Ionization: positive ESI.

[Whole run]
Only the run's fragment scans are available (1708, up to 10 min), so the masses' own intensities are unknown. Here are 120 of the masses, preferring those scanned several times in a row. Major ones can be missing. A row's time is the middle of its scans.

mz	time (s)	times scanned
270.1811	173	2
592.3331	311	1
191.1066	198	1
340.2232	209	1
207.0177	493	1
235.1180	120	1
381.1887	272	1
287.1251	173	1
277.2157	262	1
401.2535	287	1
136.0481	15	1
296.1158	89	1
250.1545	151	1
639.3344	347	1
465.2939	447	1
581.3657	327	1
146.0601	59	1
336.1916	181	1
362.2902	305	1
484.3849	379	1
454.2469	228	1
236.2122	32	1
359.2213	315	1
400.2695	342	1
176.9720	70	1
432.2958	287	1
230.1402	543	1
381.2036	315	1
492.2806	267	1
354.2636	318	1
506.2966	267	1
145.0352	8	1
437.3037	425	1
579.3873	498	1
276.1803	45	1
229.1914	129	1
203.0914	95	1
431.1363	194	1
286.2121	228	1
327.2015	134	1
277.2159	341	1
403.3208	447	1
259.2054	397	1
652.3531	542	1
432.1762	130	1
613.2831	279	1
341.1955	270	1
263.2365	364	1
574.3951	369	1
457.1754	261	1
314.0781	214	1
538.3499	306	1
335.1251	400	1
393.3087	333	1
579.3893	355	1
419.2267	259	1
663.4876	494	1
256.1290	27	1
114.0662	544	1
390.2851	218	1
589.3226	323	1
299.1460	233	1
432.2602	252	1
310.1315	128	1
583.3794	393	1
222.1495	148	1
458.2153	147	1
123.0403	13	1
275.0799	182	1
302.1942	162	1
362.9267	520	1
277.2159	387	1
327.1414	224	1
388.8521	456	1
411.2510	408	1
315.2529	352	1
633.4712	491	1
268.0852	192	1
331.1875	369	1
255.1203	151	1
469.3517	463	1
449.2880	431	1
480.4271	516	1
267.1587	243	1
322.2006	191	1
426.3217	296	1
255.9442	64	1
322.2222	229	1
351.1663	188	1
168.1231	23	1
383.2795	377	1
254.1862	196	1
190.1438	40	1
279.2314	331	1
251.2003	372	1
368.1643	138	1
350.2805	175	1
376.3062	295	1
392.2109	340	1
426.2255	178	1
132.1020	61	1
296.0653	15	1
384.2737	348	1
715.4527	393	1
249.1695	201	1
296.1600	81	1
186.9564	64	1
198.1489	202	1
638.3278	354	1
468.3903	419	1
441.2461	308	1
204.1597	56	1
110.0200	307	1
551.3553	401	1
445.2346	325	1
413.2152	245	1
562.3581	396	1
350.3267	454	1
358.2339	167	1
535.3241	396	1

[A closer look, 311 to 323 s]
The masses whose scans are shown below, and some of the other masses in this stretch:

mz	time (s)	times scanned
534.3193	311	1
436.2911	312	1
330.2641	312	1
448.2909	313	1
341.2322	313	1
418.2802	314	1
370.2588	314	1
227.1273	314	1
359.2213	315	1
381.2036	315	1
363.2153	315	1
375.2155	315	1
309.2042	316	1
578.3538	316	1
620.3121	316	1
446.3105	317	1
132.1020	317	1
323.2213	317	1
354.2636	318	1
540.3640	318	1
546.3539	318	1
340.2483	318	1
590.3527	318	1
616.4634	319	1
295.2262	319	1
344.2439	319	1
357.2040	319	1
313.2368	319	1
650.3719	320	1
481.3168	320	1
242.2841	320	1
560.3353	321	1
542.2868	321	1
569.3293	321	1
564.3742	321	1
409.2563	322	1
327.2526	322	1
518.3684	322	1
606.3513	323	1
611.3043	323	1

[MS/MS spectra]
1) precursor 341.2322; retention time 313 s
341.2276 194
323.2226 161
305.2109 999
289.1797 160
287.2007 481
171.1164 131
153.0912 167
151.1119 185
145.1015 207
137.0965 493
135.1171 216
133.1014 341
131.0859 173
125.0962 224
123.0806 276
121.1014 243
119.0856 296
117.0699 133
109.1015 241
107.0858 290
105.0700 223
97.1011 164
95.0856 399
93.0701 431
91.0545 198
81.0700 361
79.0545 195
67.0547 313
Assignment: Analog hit: FA 18:2;O3 | [M+H-H2O]+ | delta +30.0106 | +CH2O. That gives C19H33O5+. The link is tentative.
Peaks:
  323.2226 C19H31O4+ (loss of H2O)
  305.2109 C19H29O3+ (loss of 2 H2O)
  287.2007 C19H27O2+ (loss of 3 H2O)
  171.1164 C13H15+
  153.0912 C9H13O2+
  151.1119 C10H15O+
  145.1015 C11H13+
  137.0965 C9H13O+
  135.1171 C10H15+
  133.1014 C10H13+
  131.0859 C10H11+
  125.0962 C8H13O+
  123.0806 C8H11O+
  121.1014 C9H13+
  119.0856 C9H11+
  117.0699 C9H9+
  109.1015 C8H13+
  107.0858 C8H11+
  105.0700 C8H9+
  97.1011 C7H13+
  95.0856 C7H11+
  93.0701 C7H9+
  91.0545 C7H7+
  81.0700 C6H9+
  79.0545 C6H7+
  67.0547 C5H7+

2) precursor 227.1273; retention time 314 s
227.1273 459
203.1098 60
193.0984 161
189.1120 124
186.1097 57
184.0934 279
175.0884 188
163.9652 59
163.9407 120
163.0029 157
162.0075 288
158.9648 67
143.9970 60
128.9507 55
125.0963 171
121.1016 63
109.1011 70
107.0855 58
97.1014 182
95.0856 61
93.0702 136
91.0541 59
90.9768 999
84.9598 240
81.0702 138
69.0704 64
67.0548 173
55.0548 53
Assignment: Tentative composition C12H19O4+. Much of the strong signal is not assigned to this ion.

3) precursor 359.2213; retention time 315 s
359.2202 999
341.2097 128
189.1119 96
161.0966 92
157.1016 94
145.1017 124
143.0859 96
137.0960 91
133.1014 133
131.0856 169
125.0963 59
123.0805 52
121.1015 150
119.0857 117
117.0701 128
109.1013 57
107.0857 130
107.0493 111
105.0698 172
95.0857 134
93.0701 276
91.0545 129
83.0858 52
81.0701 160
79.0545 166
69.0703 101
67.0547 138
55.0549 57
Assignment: The ion is C22H31O4+.
Peaks:
  359.2202 C22H31O4+ precursor
  341.2097 C22H29O3+ (loss of H2O)
  189.1119 C9H17O4+
  161.0966 C11H13O+
  157.1016 C12H13+
  145.1017 C11H13+
  143.0859 C11H11+
  137.0960 C9H13O+
  133.1014 C10H13+
  131.0856 C10H11+
  125.0963 C8H13O+
  123.0805 C8H11O+
  121.1015 C9H13+
  119.0857 C9H11+
  117.0701 C9H9+
  109.1013 C8H13+
  107.0857 C8H11+
  107.0493 C7H7O+
  105.0698 C8H9+
  95.0857 C7H11+
  93.0701 C7H9+
  91.0545 C7H7+
  83.0858 C6H11+
  81.0701 C6H9+
  79.0545 C6H7+
  69.0703 C5H9+
  67.0547 C5H7+
  55.0549 C4H7+

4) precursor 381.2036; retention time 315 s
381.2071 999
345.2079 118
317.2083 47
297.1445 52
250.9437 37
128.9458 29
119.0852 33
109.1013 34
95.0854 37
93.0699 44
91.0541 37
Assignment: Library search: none. No formula scored well. Small ions: 119.0852 C9H11+, 109.1013 C8H13+, 95.0854 C7H11+, 93.0699 C7H9+, 91.0541 C7H7+. Often a marker: 91.0541 (benzyl or tropylium); isomers are possible.

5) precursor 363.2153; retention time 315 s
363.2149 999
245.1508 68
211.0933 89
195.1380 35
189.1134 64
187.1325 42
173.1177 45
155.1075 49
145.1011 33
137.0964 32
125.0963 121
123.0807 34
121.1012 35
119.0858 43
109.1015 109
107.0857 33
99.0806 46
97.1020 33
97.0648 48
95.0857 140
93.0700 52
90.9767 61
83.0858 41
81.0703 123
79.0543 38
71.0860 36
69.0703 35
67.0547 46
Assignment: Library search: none. Ranked ion formulas (unconfirmed): C21H31O5+ 0.22. Small ions: 173.1177 C9H17O3+, 155.1075 C9H15O2+, 145.1011 C11H13+, 137.0964 C9H13O+, 125.0963 C8H13O+, 123.0807 C8H11O+, 121.1012 C9H13+, 119.0858 C9H11+, 109.1015 C8H13+, 107.0857 C8H11+, 99.0806 C6H11O+, 97.1020 C7H13+, 95.0857 C7H11+, 93.0700 C7H9+, 83.0858 C6H11+, 81.0703 C6H9+, 79.0543 C6H7+, 71.0860 C5H11+, 69.0703 C5H9+, 67.0547 C5H7+.

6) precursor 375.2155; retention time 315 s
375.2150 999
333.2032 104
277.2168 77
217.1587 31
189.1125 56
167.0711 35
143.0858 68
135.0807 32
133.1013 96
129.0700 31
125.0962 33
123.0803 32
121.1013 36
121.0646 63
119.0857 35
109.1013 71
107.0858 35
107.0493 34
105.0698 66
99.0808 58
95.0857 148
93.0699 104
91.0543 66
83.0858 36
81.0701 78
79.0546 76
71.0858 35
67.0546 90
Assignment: The ion is C22H31O5+.
Peaks:
  375.2150 C22H31O5+ precursor
  277.2168 C18H29O2+ (loss of C4H2O3)
  217.1587 C15H21O+
  189.1125 C9H17O4+
  167.0711 C9H11O3+
  143.0858 C11H11+
  135.0807 C9H11O+
  133.1013 C10H13+
  129.0700 C10H9+
  125.0962 C8H13O+
  123.0803 C8H11O+
  121.1013 C9H13+
  121.0646 C8H9O+
  119.0857 C9H11+
  109.1013 C8H13+
  107.0858 C8H11+
  107.0493 C7H7O+
  105.0698 C8H9+
  99.0808 C6H11O+
  95.0857 C7H11+
  93.0699 C7H9+
  91.0543 C7H7+
  83.0858 C6H11+
  81.0701 C6H9+
  79.0546 C6H7+
  71.0858 C5H11+
  67.0546 C5H7+

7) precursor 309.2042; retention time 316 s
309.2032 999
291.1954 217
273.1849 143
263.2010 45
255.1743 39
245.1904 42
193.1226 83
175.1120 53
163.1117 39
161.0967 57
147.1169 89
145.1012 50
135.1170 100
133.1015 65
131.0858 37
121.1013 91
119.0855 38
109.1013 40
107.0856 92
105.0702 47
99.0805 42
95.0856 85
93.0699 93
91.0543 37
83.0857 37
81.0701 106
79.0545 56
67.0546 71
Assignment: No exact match. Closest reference: FA 18:2;O3 ([M+H-2H2O]+ 293.2111), shifted by +15.9949 (+O). That gives C18H29O4+. Likely change: an extra oxygen (hydroxylated or oxidized form). The scaffold is a hypothesis.
Peaks:
  309.2032 C18H29O4+ precursor
  291.1954 C18H27O3+ (loss of H2O)
  273.1849 C18H25O2+ (loss of 2 H2O)
  263.2010 C17H27O2+ (loss of CH2O2)
  255.1743 C18H23O+ (loss of 3 H2O)
  245.1904 C17H25O+ (loss of CH2O2 + H2O)
  175.1120 C12H15O+
  163.1117 C11H15O+
  161.0967 C11H13O+
  147.1169 C11H15+
  145.1012 C11H13+
  135.1170 C10H15+
  133.1015 C10H13+
  131.0858 C10H11+
  121.1013 C9H13+
  119.0855 C9H11+
  109.1013 C8H13+
  107.0856 C8H11+
  105.0702 C8H9+
  99.0805 C6H11O+
  95.0856 C7H11+
  93.0699 C7H9+
  91.0543 C7H7+
  83.0857 C6H11+
  81.0701 C6H9+
  79.0545 C6H7+
  67.0546 C5H7+

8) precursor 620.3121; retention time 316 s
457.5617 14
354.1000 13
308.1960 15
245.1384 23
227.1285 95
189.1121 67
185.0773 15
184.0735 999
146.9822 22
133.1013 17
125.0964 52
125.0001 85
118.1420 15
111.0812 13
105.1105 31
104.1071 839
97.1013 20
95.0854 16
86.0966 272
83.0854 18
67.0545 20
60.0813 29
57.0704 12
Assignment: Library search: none. No formula scored well. Small ions: 125.0964 C8H13O+, 104.1071 C5H14NO+, 86.0966 C5H12N+. Often a marker: 104.1071 (choline); isomers are possible.

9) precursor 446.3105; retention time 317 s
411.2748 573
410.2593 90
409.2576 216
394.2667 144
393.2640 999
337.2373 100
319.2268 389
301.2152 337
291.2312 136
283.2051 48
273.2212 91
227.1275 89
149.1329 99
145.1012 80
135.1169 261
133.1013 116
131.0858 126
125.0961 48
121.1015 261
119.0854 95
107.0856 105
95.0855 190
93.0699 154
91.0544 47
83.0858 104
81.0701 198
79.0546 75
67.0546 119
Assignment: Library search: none. Ranked ion formulas (unconfirmed): C23H44NO7+ 0.60. If C23H44NO7+: fragment formulas: 411.2748 C23H39O6+, 393.2640 C23H37O5+, 337.2373 C20H33O4+, 319.2268 C20H31O3+, 301.2152 C20H29O2+, 283.2051 C20H27O+, 227.1275 C12H19O4+, 149.1329 C11H17+, 145.1012 C11H13+, 135.1169 C10H15+, 133.1013 C10H13+, 131.0858 C10H11+, 125.0961 C8H13O+, 121.1015 C9H13+, 119.0854 C9H11+, 107.0856 C8H11+, 95.0855 C7H11+, 93.0699 C7H9+, 91.0544 C7H7+, 83.0858 C6H11+, 81.0701 C6H9+, 79.0546 C6H7+, 67.0546 C5H7+. Precursor loses H2O + NH3 to 411.2748.

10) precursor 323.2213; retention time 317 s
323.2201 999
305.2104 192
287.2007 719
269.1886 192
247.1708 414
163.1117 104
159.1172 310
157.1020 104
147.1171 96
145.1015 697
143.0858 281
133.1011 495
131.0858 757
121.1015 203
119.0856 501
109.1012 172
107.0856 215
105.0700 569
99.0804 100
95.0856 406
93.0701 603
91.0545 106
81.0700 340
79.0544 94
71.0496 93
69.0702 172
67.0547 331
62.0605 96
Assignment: The ion is C19H31O4+.
Peaks:
  323.2201 C19H31O4+ precursor
  305.2104 C19H29O3+ (loss of H2O)
  287.2007 C19H27O2+ (loss of 2 H2O)
  163.1117 C11H15O+
  159.1172 C12H15+
  157.1020 C12H13+
  147.1171 C11H15+
  145.1015 C11H13+
  143.0858 C11H11+
  133.1011 C10H13+
  131.0858 C10H11+
  121.1015 C9H13+
  119.0856 C9H11+
  109.1012 C8H13+
  107.0856 C8H11+
  105.0700 C8H9+
  99.0804 C6H11O+
  95.0856 C7H11+
  93.0701 C7H9+
  91.0545 C7H7+
  81.0700 C6H9+
  79.0544 C6H7+
  71.0496 C4H7O+
  69.0702 C5H9+
  67.0547 C5H7+

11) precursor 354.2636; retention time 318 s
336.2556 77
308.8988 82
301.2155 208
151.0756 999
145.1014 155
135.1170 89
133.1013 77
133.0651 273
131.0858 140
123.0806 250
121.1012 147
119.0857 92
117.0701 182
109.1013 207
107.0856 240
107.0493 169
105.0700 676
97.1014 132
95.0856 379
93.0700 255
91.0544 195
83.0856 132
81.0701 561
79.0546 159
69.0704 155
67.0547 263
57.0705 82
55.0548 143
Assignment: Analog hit: rosiptor | C=C1CCC2C(CN)C(C3(C)CCC(O)CC3CO)CCC12C | [M+H]+ | delta +31.9898 | +O2. Likely C20H35NO4, observed as [M+H]+. The formula is firmer than the structure.
Peaks:
  151.0756 C9H11O2+
  145.1014 C11H13+
  135.1170 C10H15+
  133.1013 C10H13+
  131.0858 C10H11+
  121.1012 C9H13+
  119.0857 C9H11+
  117.0701 C9H9+
  109.1013 C8H13+
  107.0856 C8H11+
  105.0700 C8H9+
  97.1014 C7H13+
  95.0856 C7H11+
  93.0700 C7H9+
  91.0544 C7H7+
  83.0856 C6H11+
  81.0701 C6H9+
  79.0546 C6H7+
  69.0704 C5H9+
  67.0547 C5H7+
  57.0705 C4H9+
  55.0548 C4H7+

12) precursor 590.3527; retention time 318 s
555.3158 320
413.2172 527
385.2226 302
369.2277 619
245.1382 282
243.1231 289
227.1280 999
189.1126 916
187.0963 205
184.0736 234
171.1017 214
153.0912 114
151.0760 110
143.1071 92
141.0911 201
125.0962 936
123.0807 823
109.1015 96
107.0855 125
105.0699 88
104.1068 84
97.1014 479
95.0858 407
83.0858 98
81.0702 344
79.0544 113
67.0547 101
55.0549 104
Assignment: Tentative composition C29H52NO11+.
Peaks:
  555.3158 C29H47O10+ (loss of H2O + NH3)
  413.2172 C21H33O8+
  385.2226 C20H33O7+
  369.2277 C20H33O6+
  245.1382 C12H21O5+
  243.1231 C12H19O5+
  227.1280 C12H19O4+
  189.1126 C9H17O4+
  187.0963 C9H15O4+
  171.1017 C9H15O3+
  153.0912 C9H13O2+
  151.0760 C9H11O2+
  143.1071 C8H15O2+
  141.0911 C8H13O2+
  125.0962 C8H13O+
  123.0807 C8H11O+
  109.1015 C8H13+
  107.0855 C8H11+
  105.0699 C8H9+
  97.1014 C7H13+
  95.0858 C7H11+
  83.0858 C6H11+
  81.0702 C6H9+
  79.0544 C6H7+
  67.0547 C5H7+
  55.0549 C4H7+

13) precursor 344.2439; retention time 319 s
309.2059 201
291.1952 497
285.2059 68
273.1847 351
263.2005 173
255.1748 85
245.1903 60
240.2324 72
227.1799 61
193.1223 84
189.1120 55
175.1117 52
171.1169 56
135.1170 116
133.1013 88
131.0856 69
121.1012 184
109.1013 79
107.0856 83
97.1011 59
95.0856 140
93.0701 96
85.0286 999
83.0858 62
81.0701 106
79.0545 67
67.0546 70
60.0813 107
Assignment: Lipid: CAR 11:1;O (C18H33NO5, [M+H]+).
Peaks:
  309.2059 C18H29O4+ (loss of H2O + NH3)
  291.1952 C18H27O3+ (loss of 2 H2O + NH3)
  285.2059 C16H29O4+ (loss of C2H5NO)
  273.1847 C18H25O2+
  263.2005 C17H27O2+
  255.1748 C18H23O+
  245.1903 C17H25O+
  240.2324 C15H30NO+
  227.1799 C17H23+
  189.1120 C9H17O4+
  175.1117 C12H15O+
  171.1169 C13H15+
  135.1170 C10H15+
  133.1013 C10H13+
  131.0856 C10H11+
  121.1012 C9H13+
  109.1013 C8H13+
  107.0856 C8H11+
  97.1011 C7H13+
  95.0856 C7H11+
  93.0701 C7H9+
  85.0286 C4H5O2+
  83.0858 C6H11+
  81.0701 C6H9+
  79.0545 C6H7+
  67.0546 C5H7+
  60.0813 C3H10N+

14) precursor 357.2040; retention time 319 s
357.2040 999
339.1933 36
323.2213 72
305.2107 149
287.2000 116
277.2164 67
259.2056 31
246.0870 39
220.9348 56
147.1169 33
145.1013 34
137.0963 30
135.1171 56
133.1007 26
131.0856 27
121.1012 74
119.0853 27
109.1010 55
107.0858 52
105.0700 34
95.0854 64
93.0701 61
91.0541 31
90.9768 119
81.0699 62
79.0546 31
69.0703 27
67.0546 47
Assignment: C20H30NaO4+; most likely C20H30O4 as [M+Na]+. No structure assigned.
Peaks:
  357.2040 C20H30NaO4+ precursor
  339.1933 C20H28NaO3+ (loss of H2O)
  305.2107 C19H29O3+ (loss of CHNaO)
  287.2000 C19H27O2+ (loss of CH3NaO2)
  277.2164 C18H29O2+ (loss of C2HNaO2)
  259.2056 C18H27O+ (loss of C2H3NaO3)
  246.0870 C12H15NaO4+•
  147.1169 C11H15+
  145.1013 C11H13+
  137.0963 C9H13O+
  135.1171 C10H15+
  133.1007 C10H13+
  131.0856 C10H11+
  121.1012 C9H13+
  119.0853 C9H11+
  109.1010 C8H13+
  107.0858 C8H11+
  105.0700 C8H9+
  95.0854 C7H11+
  93.0701 C7H9+
  91.0541 C7H7+
  81.0699 C6H9+
  79.0546 C6H7+
  69.0703 C5H9+
  67.0546 C5H7+

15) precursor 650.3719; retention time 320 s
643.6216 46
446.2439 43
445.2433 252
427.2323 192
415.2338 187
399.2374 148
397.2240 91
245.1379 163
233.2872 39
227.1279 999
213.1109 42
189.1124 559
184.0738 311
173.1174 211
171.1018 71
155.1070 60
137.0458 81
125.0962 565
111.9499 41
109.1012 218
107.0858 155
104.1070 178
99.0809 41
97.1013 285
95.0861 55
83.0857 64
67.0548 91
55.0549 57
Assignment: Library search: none. Ranked ion formulas (unconfirmed): C31H56NO13+ 0.21. Small ions: 171.1018 C9H15O3+, 155.1070 C9H15O2+, 125.0962 C8H13O+, 109.1012 C8H13+, 107.0858 C8H11+, 104.1070 C5H14NO+, 97.1013 C7H13+, 95.0861 C7H11+, 83.0857 C6H11+, 67.0548 C5H7+, 55.0549 C4H7+. Often a marker: 104.1070 (choline); isomers are possible.

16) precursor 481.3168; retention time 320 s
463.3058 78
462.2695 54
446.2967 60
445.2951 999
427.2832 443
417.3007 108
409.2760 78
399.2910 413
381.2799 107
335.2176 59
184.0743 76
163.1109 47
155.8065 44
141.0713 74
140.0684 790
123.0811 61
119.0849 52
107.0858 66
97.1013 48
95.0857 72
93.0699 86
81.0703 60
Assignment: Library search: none. No formula scored well. Precursor loses 2 H2O to 445.2951, CH2O2 + H2O to 417.3007. Small ions: 123.0811 C8H11O+, 119.0849 C9H11+, 107.0858 C8H11+, 95.0857 C7H11+, 93.0699 C7H9+, 81.0703 C6H9+.

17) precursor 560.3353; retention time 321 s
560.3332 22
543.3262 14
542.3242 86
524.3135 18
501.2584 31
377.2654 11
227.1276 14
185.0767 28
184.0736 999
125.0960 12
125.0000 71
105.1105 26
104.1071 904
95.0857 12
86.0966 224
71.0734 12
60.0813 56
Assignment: C28H51NO8P+; most likely C28H50NO8P as [M+H]+. No structure assigned. Class: Glycerophospholipids.
Peaks:
  560.3332 C28H51NO8P+ precursor
  542.3242 C28H49NO7P+ (loss of H2O)
  184.0736 C5H15NO4P+
  125.0000 C2H6O4P+
  104.1071 C5H14NO+
  86.0966 C5H12N+
  60.0813 C3H10N+

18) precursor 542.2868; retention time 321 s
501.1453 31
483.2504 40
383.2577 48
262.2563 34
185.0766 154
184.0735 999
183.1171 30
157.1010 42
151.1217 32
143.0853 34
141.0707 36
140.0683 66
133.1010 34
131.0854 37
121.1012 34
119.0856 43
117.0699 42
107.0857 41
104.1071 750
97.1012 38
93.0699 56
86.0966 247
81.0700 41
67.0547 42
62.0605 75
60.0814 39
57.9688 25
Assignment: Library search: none. No formula scored well. Small ions: 104.1071 C5H14NO+, 93.0699 C7H9+, 86.0966 C5H12N+, 62.0605 C2H8NO+. Often a marker: 104.1071 (choline); isomers are possible.

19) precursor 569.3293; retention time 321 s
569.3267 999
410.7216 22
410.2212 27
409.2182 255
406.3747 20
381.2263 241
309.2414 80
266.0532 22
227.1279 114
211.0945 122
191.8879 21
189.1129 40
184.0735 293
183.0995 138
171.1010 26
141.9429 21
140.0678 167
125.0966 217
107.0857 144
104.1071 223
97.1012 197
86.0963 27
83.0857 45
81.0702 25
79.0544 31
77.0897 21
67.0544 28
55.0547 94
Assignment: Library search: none. No formula scored well. Small ions: 125.0966 C8H13O+, 107.0857 C8H11+, 104.1071 C5H14NO+, 97.1012 C7H13+, 86.0963 C5H12N+, 83.0857 C6H11+, 81.0702 C6H9+, 79.0544 C6H7+, 67.0544 C5H7+, 55.0547 C4H7+. Often a marker: 104.1071 (choline); isomers are possible.

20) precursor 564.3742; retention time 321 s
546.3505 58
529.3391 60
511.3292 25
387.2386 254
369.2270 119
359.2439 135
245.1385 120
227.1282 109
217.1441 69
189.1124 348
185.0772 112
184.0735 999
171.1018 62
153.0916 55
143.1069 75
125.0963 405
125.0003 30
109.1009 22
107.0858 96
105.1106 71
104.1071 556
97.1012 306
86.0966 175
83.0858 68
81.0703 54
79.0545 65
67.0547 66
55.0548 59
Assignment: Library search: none. No formula scored well. Small ions: 171.1018 C9H15O3+, 143.1069 C8H15O2+, 125.0963 C8H13O+, 107.0858 C8H11+, 104.1071 C5H14NO+, 97.1012 C7H13+, 86.0966 C5H12N+, 83.0858 C6H11+, 81.0703 C6H9+, 79.0545 C6H7+, 67.0547 C5H7+, 55.0548 C4H7+. Often a marker: 104.1071 (choline); isomers are possible.

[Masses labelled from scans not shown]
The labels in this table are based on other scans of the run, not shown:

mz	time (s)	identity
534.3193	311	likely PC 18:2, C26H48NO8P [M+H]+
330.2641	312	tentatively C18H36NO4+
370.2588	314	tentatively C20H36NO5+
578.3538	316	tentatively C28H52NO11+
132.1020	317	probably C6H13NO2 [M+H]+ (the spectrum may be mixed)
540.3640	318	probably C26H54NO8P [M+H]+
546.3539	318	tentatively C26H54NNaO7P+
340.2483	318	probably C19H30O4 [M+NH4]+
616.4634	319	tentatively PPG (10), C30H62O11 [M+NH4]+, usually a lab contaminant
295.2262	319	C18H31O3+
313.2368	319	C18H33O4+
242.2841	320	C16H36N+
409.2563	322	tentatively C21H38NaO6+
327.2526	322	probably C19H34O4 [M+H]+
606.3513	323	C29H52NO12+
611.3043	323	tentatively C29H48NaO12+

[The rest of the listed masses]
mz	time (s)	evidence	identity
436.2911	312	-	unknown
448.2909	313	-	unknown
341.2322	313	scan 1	C19H33O5+
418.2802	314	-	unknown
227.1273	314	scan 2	tentatively C12H19O4+ (the spectrum may be mixed)
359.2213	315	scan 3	C22H31O4+
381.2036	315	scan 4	unknown
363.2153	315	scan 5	unknown
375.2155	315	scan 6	C22H31O5+
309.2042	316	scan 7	C18H29O4+
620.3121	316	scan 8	unknown
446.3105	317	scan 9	unknown
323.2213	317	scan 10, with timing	probably [M+H]+ of the molecule that gives 340.2483 (C19H30O4)
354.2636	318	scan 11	probably C20H35NO4 [M+H]+
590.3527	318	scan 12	tentatively C29H52NO11+
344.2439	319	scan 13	CAR 11:1;O, C18H33NO5 [M+H]+
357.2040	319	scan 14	probably C20H30O4 [M+Na]+
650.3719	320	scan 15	unknown
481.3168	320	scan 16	unknown
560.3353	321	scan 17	probably C28H50NO8P [M+H]+
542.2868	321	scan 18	unknown
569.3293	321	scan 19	unknown
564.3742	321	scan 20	unknown
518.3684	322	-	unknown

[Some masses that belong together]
- At 318 s, 2 masses probably come from one molecule, C19H30O4: 340.2483 [M+NH4]+ and 323.2213 [M+H]+.